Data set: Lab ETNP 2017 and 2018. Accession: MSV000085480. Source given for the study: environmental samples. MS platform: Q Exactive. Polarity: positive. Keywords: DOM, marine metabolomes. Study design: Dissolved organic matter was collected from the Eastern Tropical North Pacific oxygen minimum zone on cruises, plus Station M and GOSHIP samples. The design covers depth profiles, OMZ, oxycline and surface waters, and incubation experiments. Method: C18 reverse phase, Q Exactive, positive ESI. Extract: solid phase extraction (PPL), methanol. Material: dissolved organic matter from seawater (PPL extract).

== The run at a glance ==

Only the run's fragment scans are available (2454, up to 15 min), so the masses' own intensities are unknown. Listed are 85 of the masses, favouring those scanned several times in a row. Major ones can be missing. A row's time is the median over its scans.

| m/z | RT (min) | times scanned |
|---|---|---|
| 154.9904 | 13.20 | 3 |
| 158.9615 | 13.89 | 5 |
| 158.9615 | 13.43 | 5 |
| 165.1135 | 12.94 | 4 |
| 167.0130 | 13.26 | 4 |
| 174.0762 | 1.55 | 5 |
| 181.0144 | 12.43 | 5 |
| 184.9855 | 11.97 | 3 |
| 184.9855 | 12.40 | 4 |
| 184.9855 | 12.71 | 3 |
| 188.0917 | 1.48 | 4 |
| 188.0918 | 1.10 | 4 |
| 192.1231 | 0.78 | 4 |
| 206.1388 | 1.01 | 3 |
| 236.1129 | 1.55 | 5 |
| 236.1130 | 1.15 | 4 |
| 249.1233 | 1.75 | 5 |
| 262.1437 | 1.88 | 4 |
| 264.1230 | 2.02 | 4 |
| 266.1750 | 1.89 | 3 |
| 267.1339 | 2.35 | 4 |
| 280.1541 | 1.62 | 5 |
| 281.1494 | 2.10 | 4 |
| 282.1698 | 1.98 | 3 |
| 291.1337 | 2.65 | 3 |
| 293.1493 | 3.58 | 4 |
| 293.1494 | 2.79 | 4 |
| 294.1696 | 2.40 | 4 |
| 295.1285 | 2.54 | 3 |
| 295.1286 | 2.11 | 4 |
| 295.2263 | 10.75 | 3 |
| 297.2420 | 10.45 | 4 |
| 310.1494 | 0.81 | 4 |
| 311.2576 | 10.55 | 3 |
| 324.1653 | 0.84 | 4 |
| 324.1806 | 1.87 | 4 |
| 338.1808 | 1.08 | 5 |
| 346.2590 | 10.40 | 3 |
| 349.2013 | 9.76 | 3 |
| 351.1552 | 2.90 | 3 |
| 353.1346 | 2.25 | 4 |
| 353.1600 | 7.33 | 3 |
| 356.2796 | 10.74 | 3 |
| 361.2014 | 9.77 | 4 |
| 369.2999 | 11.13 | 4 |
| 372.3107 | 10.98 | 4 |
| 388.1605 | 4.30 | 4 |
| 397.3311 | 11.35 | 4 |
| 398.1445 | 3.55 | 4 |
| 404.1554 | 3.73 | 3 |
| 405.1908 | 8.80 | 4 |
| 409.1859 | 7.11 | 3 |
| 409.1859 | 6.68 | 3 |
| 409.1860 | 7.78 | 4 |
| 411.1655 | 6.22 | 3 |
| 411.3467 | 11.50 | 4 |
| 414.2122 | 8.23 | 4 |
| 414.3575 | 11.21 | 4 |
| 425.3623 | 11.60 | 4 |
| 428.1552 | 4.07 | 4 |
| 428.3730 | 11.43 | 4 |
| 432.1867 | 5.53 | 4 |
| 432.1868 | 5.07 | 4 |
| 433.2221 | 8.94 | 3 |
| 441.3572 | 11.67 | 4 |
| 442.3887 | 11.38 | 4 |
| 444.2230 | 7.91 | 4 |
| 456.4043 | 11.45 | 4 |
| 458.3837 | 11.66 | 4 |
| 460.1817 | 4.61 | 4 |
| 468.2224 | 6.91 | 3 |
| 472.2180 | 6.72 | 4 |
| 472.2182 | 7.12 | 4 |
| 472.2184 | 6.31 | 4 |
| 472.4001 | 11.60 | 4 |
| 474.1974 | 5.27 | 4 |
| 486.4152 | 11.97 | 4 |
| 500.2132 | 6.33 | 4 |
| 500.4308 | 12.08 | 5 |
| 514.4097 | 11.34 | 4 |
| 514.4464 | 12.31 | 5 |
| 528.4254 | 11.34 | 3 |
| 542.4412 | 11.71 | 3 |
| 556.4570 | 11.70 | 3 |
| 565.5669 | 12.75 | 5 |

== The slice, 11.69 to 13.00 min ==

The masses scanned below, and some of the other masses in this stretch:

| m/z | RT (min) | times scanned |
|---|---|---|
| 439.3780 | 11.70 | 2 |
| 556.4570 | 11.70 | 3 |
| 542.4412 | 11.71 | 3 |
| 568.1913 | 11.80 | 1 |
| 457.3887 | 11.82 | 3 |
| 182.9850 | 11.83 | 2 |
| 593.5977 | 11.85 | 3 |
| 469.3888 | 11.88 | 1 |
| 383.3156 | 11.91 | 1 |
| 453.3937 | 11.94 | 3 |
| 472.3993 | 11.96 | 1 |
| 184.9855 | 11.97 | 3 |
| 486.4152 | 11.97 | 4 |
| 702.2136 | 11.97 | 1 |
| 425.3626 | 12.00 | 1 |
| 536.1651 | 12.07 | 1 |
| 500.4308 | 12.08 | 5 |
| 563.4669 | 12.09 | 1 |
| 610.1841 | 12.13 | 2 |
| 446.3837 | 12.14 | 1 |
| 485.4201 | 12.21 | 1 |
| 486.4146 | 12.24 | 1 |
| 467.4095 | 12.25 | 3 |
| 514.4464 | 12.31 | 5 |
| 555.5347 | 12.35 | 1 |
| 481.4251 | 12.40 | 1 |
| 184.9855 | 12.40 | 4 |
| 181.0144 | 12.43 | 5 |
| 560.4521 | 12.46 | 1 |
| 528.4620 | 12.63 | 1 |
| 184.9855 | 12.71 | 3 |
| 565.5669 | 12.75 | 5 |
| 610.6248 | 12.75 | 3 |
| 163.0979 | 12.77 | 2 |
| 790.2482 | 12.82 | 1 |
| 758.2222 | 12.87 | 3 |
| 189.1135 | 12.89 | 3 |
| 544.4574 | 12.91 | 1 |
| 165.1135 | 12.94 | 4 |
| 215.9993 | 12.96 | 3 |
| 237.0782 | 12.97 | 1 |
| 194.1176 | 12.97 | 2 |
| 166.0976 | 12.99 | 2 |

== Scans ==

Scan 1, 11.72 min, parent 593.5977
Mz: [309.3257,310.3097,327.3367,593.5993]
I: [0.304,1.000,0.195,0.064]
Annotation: [M+H]+ of C38H76N2O2; probably CCCCCCCCCCCCCCCCCC(=O)NCCNC(=O)CCCCCCCCCCCCCCCCC or a near isomer.
Peaks: 309.3257 = C20H41N2+; 310.3097 = C20H40NO+; 327.3367 = C20H43N2O+; 593.5993 = C38H77N2O2+ (precursor)

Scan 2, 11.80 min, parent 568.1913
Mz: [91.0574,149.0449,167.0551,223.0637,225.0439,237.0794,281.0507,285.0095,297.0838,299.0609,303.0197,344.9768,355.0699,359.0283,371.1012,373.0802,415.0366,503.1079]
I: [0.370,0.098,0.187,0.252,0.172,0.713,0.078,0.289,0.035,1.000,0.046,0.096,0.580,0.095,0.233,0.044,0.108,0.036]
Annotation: Likely siloxane background ion.

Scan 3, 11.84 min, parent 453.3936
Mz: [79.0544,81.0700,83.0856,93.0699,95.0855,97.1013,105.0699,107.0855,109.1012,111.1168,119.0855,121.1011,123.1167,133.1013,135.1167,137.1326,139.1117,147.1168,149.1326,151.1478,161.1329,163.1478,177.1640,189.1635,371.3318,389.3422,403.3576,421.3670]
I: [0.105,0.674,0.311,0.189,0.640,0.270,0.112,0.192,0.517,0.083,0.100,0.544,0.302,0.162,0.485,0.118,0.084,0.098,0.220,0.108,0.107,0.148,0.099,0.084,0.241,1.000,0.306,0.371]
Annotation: Ion C28H53O4+, likely [M+H]+ of C28H52O4; structure open. Likely class: Fatty Acyls.
Ranked candidates for C28H52O4 [M+H]+: dimethyl hexacos-13-enedioate, COC(=O)CCCCCCCCCCCC=CCCCCCCCCCCCC(=O)OC (0.45); something else (0.55)
Peaks: 79.0544 = C6H7+; 81.0700 = C6H9+; 83.0856 = C6H11+; 93.0699 = C7H9+; 95.0855 = C7H11+; 97.1013 = C7H13+; 105.0699 = C8H9+; 107.0855 = C8H11+; 109.1012 = C8H13+; 111.1168 = C8H15+; 119.0855 = C9H11+; 121.1011 = C9H13+; 123.1167 = C9H15+; 133.1013 = C10H13+; 135.1167 = C10H15+; 137.1326 = C10H17+; 139.1117 = C9H15O+; 147.1168 = C11H15+; 149.1326 = C11H17+; 151.1478 = C11H19+; 161.1329 = C12H17+; 163.1478 = C12H19+; 177.1640 = C13H21+; 189.1635 = C14H21+; 371.3318 = C26H43O+; 389.3422 = C26H45O2+; 403.3576 = C27H47O2+; 421.3670 = C27H49O3+ loss of CH4O

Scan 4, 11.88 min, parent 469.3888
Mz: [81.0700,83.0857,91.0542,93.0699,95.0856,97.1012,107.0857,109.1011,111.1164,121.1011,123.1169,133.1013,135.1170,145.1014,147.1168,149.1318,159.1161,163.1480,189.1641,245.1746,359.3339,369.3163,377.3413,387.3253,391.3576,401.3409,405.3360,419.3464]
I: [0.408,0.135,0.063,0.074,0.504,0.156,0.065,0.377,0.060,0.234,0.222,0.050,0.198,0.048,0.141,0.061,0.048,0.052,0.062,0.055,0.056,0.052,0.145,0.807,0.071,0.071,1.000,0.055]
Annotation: The ion is C28H53O5+. This ion alone may not settle the call.
Peaks: 81.0700 = C6H9+; 83.0857 = C6H11+; 91.0542 = C7H7+; 93.0699 = C7H9+; 95.0856 = C7H11+; 97.1012 = C7H13+; 107.0857 = C8H11+; 109.1011 = C8H13+; 111.1164 = C8H15+; 121.1011 = C9H13+; 123.1169 = C9H15+; 133.1013 = C10H13+; 135.1170 = C10H15+; 145.1014 = C11H13+; 147.1168 = C11H15+; 149.1318 = C11H17+; 159.1161 = C12H15+; 163.1480 = C12H19+; 189.1641 = C14H21+; 245.1746 = C13H25O4+; 369.3163 = C26H41O+; 377.3413 = C25H45O2+ loss of C3H8O3; 387.3253 = C26H43O2+; 391.3576 = C26H47O2+ loss of C2H6O3; 401.3409 = C27H45O2+; 405.3360 = C26H45O3+

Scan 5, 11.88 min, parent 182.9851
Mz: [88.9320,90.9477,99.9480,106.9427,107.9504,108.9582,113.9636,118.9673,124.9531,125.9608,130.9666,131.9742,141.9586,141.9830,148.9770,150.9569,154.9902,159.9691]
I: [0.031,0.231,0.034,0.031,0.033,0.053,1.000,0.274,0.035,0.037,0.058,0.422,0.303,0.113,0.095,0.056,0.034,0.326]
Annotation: Reads as iron adduct ion (FeC5H7N2O2+).

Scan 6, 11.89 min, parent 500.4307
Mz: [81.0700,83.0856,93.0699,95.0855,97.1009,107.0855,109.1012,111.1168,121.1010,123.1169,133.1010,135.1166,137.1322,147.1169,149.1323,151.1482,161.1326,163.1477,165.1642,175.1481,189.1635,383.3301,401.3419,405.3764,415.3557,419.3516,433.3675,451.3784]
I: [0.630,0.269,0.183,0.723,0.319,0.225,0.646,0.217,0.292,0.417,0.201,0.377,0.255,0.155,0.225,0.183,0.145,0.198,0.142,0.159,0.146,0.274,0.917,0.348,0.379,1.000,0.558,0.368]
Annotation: Ion C29H58NO5+, likely [M+NH4]+ of C29H54O5; structure open.
Peaks: 81.0700 = C6H9+; 83.0856 = C6H11+; 93.0699 = C7H9+; 95.0855 = C7H11+; 97.1009 = C7H13+; 107.0855 = C8H11+; 109.1012 = C8H13+; 111.1168 = C8H15+; 121.1010 = C9H13+; 123.1169 = C9H15+; 133.1010 = C10H13+; 135.1166 = C10H15+; 137.1322 = C10H17+; 147.1169 = C11H15+; 149.1323 = C11H17+; 151.1482 = C11H19+; 161.1326 = C12H17+; 163.1477 = C12H19+; 165.1642 = C12H21+; 175.1481 = C13H19+; 189.1635 = C14H21+; 383.3301 = C27H43O+; 401.3419 = C27H45O2+; 415.3557 = C28H47O2+; 419.3516 = C27H47O3+; 433.3675 = C28H49O3+; 451.3784 = C28H51O4+

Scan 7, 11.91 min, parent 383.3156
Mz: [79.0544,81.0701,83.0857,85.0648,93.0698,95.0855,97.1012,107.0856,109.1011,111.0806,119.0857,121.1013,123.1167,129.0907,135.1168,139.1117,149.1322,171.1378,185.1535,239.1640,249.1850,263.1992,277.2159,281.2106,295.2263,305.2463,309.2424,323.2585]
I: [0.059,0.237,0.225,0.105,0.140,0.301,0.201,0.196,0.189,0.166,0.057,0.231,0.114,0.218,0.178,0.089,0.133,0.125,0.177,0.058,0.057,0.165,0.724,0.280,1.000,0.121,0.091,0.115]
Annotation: Formula candidates: C23H43O4+, score 0.66. If right, neutral C23H42O4, [M+H]+. Assuming C23H43O4+: peaks explained: 323.2585 C20H35O3+, 309.2424 C19H33O3+, 305.2463 C20H33O2+, 295.2263 C18H31O3+, 281.2106 C17H29O3+, 239.1640 C14H23O3+, 185.1535 C11H21O2+, 171.1378 C10H19O2+, 149.1322 C11H17+, 139.1117 C9H15O+, 135.1168 C10H15+, 129.0907 C7H13O2+, 123.1167 C9H15+, 121.1013 C9H13+, 119.0857 C9H11+, 111.0806 C7H11O+, 109.1011 C8H13+, 107.0856 C8H11+, 97.1012 C7H13+, 95.0855 C7H11+, 93.0698 C7H9+, 85.0648 C5H9O+, 83.0857 C6H11+, 81.0701 C6H9+, 79.0544 C6H7+.

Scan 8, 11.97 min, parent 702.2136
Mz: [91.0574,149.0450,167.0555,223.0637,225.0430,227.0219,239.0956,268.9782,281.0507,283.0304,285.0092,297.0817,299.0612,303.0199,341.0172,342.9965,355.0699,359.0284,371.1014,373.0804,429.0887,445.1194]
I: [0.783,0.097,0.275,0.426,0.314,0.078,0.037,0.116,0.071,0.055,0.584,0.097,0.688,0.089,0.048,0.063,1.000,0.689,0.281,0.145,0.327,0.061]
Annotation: Likely siloxane background ion.

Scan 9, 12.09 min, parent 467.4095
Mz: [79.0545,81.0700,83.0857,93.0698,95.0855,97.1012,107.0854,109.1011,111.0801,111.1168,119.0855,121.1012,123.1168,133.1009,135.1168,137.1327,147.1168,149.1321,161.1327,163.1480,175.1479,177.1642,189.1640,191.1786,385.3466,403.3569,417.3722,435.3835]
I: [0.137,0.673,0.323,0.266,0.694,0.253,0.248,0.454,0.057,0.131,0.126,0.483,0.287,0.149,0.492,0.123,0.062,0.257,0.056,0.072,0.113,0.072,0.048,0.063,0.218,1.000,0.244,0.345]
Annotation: Ion C29H55O4+, likely [M+H]+ of C29H54O4; structure open.
Peaks: 79.0545 = C6H7+; 81.0700 = C6H9+; 83.0857 = C6H11+; 93.0698 = C7H9+; 95.0855 = C7H11+; 97.1012 = C7H13+; 107.0854 = C8H11+; 109.1011 = C8H13+; 111.0801 = C7H11O+; 111.1168 = C8H15+; 119.0855 = C9H11+; 121.1012 = C9H13+; 123.1168 = C9H15+; 133.1009 = C10H13+; 135.1168 = C10H15+; 137.1327 = C10H17+; 147.1168 = C11H15+; 149.1321 = C11H17+; 161.1327 = C12H17+; 163.1480 = C12H19+; 175.1479 = C13H19+; 177.1642 = C13H21+; 189.1640 = C14H21+; 191.1786 = C14H23+; 385.3466 = C27H45O+; 403.3569 = C27H47O2+; 417.3722 = C28H49O2+; 435.3835 = C28H51O3+ loss of CH4O

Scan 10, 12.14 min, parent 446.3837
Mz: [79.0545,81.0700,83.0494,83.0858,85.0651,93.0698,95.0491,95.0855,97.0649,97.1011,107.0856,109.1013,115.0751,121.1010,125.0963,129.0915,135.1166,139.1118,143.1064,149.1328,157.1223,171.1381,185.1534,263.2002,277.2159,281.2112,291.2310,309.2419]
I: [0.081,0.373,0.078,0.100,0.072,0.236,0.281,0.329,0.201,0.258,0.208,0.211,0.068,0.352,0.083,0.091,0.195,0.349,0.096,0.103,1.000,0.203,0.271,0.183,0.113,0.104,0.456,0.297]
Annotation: Fragments with one fitting formula: 171.1381 C10H19O2+, 157.1223 C9H17O2+, 149.1328 C11H17+, 139.1118 C9H15O+, 135.1166 C10H15+, 129.0915 C7H13O2+, 125.0963 C8H13O+, 121.1010 C9H13+, 109.1013 C8H13+, 107.0856 C8H11+, 97.1011 C7H13+, 97.0649 C6H9O+, 95.0855 C7H11+, 93.0698 C7H9+, 85.0651 C5H9O+, 83.0858 C6H11+, 83.0494 C5H7O+, 81.0700 C6H9+, 79.0545 C6H7+. Formula candidates: C25H52NO5+, score 0.49.

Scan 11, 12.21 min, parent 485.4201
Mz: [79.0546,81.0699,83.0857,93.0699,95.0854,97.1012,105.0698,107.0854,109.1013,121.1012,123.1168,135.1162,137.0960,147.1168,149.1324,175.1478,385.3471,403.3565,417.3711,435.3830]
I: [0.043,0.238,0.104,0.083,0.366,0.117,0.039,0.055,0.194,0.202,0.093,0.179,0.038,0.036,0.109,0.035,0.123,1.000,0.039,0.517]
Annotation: Ion C29H57O5+, likely [M+H]+ of C29H56O5; structure open.
Peaks: 79.0546 = C6H7+; 81.0699 = C6H9+; 83.0857 = C6H11+; 93.0699 = C7H9+; 95.0854 = C7H11+; 97.1012 = C7H13+; 107.0854 = C8H11+; 109.1013 = C8H13+; 121.1012 = C9H13+; 123.1168 = C9H15+; 135.1162 = C10H15+; 149.1324 = C11H17+; 385.3471 = C27H45O+; 403.3565 = C27H47O2+; 435.3830 = C28H51O3+

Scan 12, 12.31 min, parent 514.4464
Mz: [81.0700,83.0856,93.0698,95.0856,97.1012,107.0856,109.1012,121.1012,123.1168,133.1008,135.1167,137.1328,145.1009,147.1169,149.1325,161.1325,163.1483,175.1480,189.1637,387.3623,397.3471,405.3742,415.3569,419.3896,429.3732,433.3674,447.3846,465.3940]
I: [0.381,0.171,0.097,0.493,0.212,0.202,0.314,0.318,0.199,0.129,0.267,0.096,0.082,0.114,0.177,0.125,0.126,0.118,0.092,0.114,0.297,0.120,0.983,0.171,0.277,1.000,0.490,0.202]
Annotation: Ion C30H60NO5+, likely [M+NH4]+ of C30H56O5; structure open.
Peaks: 81.0700 = C6H9+; 83.0856 = C6H11+; 93.0698 = C7H9+; 95.0856 = C7H11+; 97.1012 = C7H13+; 107.0856 = C8H11+; 109.1012 = C8H13+; 121.1012 = C9H13+; 123.1168 = C9H15+; 133.1008 = C10H13+; 135.1167 = C10H15+; 137.1328 = C10H17+; 145.1009 = C11H13+; 147.1169 = C11H15+; 149.1325 = C11H17+; 161.1325 = C12H17+; 163.1483 = C12H19+; 175.1480 = C13H19+; 189.1637 = C14H21+; 387.3623 = C27H47O+; 397.3471 = C28H45O+; 405.3742 = C27H49O2+; 415.3569 = C28H47O2+; 419.3896 = C28H51O2+; 429.3732 = C29H49O2+; 433.3674 = C28H49O3+; 447.3846 = C29H51O3+; 465.3940 = C29H53O4+

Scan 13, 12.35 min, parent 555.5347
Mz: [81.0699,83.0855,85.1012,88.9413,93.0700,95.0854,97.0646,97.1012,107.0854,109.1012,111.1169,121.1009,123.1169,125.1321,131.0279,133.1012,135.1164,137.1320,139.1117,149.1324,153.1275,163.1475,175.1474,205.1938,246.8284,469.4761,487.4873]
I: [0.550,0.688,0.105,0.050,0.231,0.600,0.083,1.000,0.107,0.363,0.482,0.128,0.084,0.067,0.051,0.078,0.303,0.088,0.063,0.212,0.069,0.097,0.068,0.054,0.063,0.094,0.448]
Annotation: The ion is C35H71O4+.
Peaks: 81.0699 = C6H9+; 83.0855 = C6H11+; 85.1012 = C6H13+; 93.0700 = C7H9+; 95.0854 = C7H11+; 97.0646 = C6H9O+; 97.1012 = C7H13+; 107.0854 = C8H11+; 109.1012 = C8H13+; 111.1169 = C8H15+; 121.1009 = C9H13+; 123.1169 = C9H15+; 125.1321 = C9H17+; 133.1012 = C10H13+; 135.1164 = C10H15+; 137.1320 = C10H17+; 139.1117 = C9H15O+; 149.1324 = C11H17+; 153.1275 = C10H17O+; 163.1475 = C12H19+; 175.1474 = C13H19+; 469.4761 = C34H61+; 487.4873 = C34H63O+

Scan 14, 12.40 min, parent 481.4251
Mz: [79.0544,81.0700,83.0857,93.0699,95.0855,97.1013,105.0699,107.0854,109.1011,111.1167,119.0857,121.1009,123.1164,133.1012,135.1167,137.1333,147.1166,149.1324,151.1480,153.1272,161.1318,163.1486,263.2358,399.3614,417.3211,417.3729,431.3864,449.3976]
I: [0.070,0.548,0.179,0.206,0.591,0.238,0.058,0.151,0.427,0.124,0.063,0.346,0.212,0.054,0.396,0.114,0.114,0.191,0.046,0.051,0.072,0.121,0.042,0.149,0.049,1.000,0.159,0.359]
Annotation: Ion C30H57O4+, likely [M+H]+ of C30H56O4; structure open.
Peaks: 79.0544 = C6H7+; 81.0700 = C6H9+; 83.0857 = C6H11+; 93.0699 = C7H9+; 95.0855 = C7H11+; 97.1013 = C7H13+; 105.0699 = C8H9+; 107.0854 = C8H11+; 109.1011 = C8H13+; 111.1167 = C8H15+; 119.0857 = C9H11+; 121.1009 = C9H13+; 123.1164 = C9H15+; 133.1012 = C10H13+; 135.1167 = C10H15+; 137.1333 = C10H17+; 147.1166 = C11H15+; 149.1324 = C11H17+; 151.1480 = C11H19+; 153.1272 = C10H17O+; 161.1318 = C12H17+; 163.1486 = C12H19+; 263.2358 = C18H31O+; 399.3614 = C28H47O+; 417.3729 = C28H49O2+; 431.3864 = C29H51O2+; 449.3976 = C29H53O3+ loss of CH4O

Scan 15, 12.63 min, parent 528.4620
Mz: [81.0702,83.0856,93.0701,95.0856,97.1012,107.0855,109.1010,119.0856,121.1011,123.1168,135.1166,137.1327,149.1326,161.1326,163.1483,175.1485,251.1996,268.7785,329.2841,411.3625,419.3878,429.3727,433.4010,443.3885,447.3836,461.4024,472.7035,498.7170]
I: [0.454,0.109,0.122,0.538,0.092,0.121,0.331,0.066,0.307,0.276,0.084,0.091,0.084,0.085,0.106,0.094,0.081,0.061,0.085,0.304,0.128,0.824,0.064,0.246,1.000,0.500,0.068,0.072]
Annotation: Ion C31H62NO5+, likely [M+NH4]+ of C31H58O5; structure open.
Peaks: 81.0702 = C6H9+; 83.0856 = C6H11+; 93.0701 = C7H9+; 95.0856 = C7H11+; 97.1012 = C7H13+; 107.0855 = C8H11+; 109.1010 = C8H13+; 119.0856 = C9H11+; 121.1011 = C9H13+; 123.1168 = C9H15+; 135.1166 = C10H15+; 137.1327 = C10H17+; 149.1326 = C11H17+; 161.1326 = C12H17+; 163.1483 = C12H19+; 175.1485 = C13H19+; 251.1996 = C16H27O2+; 411.3625 = C29H47O+; 419.3878 = C28H51O2+; 429.3727 = C29H49O2+; 443.3885 = C30H51O2+; 447.3836 = C29H51O3+

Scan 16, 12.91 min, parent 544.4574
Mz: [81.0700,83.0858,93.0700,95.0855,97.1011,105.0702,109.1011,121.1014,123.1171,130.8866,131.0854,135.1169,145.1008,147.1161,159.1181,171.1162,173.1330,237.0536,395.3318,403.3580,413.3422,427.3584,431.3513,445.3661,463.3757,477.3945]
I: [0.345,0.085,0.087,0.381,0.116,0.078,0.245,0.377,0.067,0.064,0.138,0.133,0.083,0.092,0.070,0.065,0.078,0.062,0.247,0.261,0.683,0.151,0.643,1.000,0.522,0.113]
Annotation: Ion C31H62NO6+, likely [M+NH4]+ of C31H58O6; structure open.
Peaks: 81.0700 = C6H9+; 83.0858 = C6H11+; 93.0700 = C7H9+; 95.0855 = C7H11+; 97.1011 = C7H13+; 105.0702 = C8H9+; 109.1011 = C8H13+; 121.1014 = C9H13+; 123.1171 = C9H15+; 131.0854 = C10H11+; 135.1169 = C10H15+; 145.1008 = C11H13+; 147.1161 = C11H15+; 171.1162 = C13H15+; 173.1330 = C13H17+; 413.3422 = C28H45O2+; 427.3584 = C29H47O2+; 431.3513 = C28H47O3+; 445.3661 = C29H49O3+; 463.3757 = C29H51O4+; 477.3945 = C30H53O4+

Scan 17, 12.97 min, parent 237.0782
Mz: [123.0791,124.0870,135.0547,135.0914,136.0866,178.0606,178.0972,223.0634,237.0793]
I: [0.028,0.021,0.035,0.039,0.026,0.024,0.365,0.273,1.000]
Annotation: Fragments with one fitting formula: 135.0914 C8H11N2+.

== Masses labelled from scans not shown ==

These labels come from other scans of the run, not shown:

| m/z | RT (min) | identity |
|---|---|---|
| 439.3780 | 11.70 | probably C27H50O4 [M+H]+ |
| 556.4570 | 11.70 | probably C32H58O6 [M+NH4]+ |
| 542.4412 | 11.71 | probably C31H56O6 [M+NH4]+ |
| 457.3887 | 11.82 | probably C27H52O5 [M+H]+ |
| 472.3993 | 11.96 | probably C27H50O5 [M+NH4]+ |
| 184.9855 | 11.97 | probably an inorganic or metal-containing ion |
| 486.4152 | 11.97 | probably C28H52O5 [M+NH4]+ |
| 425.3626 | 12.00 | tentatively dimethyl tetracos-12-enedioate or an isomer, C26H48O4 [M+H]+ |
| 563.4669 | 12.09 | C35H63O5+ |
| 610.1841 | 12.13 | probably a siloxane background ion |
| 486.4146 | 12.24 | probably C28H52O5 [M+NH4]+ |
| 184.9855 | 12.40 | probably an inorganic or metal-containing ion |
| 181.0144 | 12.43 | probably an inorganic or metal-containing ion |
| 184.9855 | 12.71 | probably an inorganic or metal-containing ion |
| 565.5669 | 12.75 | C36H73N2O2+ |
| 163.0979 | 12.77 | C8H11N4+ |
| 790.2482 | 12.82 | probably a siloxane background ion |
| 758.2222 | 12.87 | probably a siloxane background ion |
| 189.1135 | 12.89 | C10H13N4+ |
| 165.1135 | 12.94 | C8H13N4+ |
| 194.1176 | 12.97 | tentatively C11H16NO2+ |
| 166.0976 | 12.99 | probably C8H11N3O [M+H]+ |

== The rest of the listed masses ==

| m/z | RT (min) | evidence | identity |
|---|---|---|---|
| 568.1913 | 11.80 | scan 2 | probably a siloxane background ion |
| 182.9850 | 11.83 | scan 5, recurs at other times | probably an iron adduct ion (perhaps background, or a peak's tail) |
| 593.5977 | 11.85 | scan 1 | likely CCCCCCCCCCCCCCCCCC(=O)NCCNC(=O)CCCCCCCCCCCCCCCCC or an isomer, C38H76N2O2 [M+H]+, usually a lab contaminant |
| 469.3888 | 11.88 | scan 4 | probably C28H53O5+ |
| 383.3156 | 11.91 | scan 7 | unlabelled |
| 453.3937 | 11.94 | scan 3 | probably C28H52O4 [M+H]+ |
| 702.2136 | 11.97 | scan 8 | probably a siloxane background ion |
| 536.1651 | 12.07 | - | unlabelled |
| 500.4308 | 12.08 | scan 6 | probably C29H54O5 [M+NH4]+ |
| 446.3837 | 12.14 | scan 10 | unlabelled |
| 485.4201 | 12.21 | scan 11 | probably C29H56O5 [M+H]+ |
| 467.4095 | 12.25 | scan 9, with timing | probably [M+H-H2O]+ of the molecule that gives 485.4201 (C29H56O5) |
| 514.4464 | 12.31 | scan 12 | probably C30H56O5 [M+NH4]+ |
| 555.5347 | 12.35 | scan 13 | C35H71O4+ |
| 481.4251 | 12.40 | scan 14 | probably C30H56O4 [M+H]+ |
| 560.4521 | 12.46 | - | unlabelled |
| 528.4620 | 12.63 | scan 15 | probably C31H58O5 [M+NH4]+ |
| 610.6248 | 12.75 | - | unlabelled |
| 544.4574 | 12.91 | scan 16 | probably C31H58O6 [M+NH4]+ |
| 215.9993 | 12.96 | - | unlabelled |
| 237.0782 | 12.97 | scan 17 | unlabelled |

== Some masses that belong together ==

- At 12.21 min, 2 masses probably come from one molecule, C29H56O5: 485.4201 [M+H]+ and 467.4095 [M+H-H2O]+.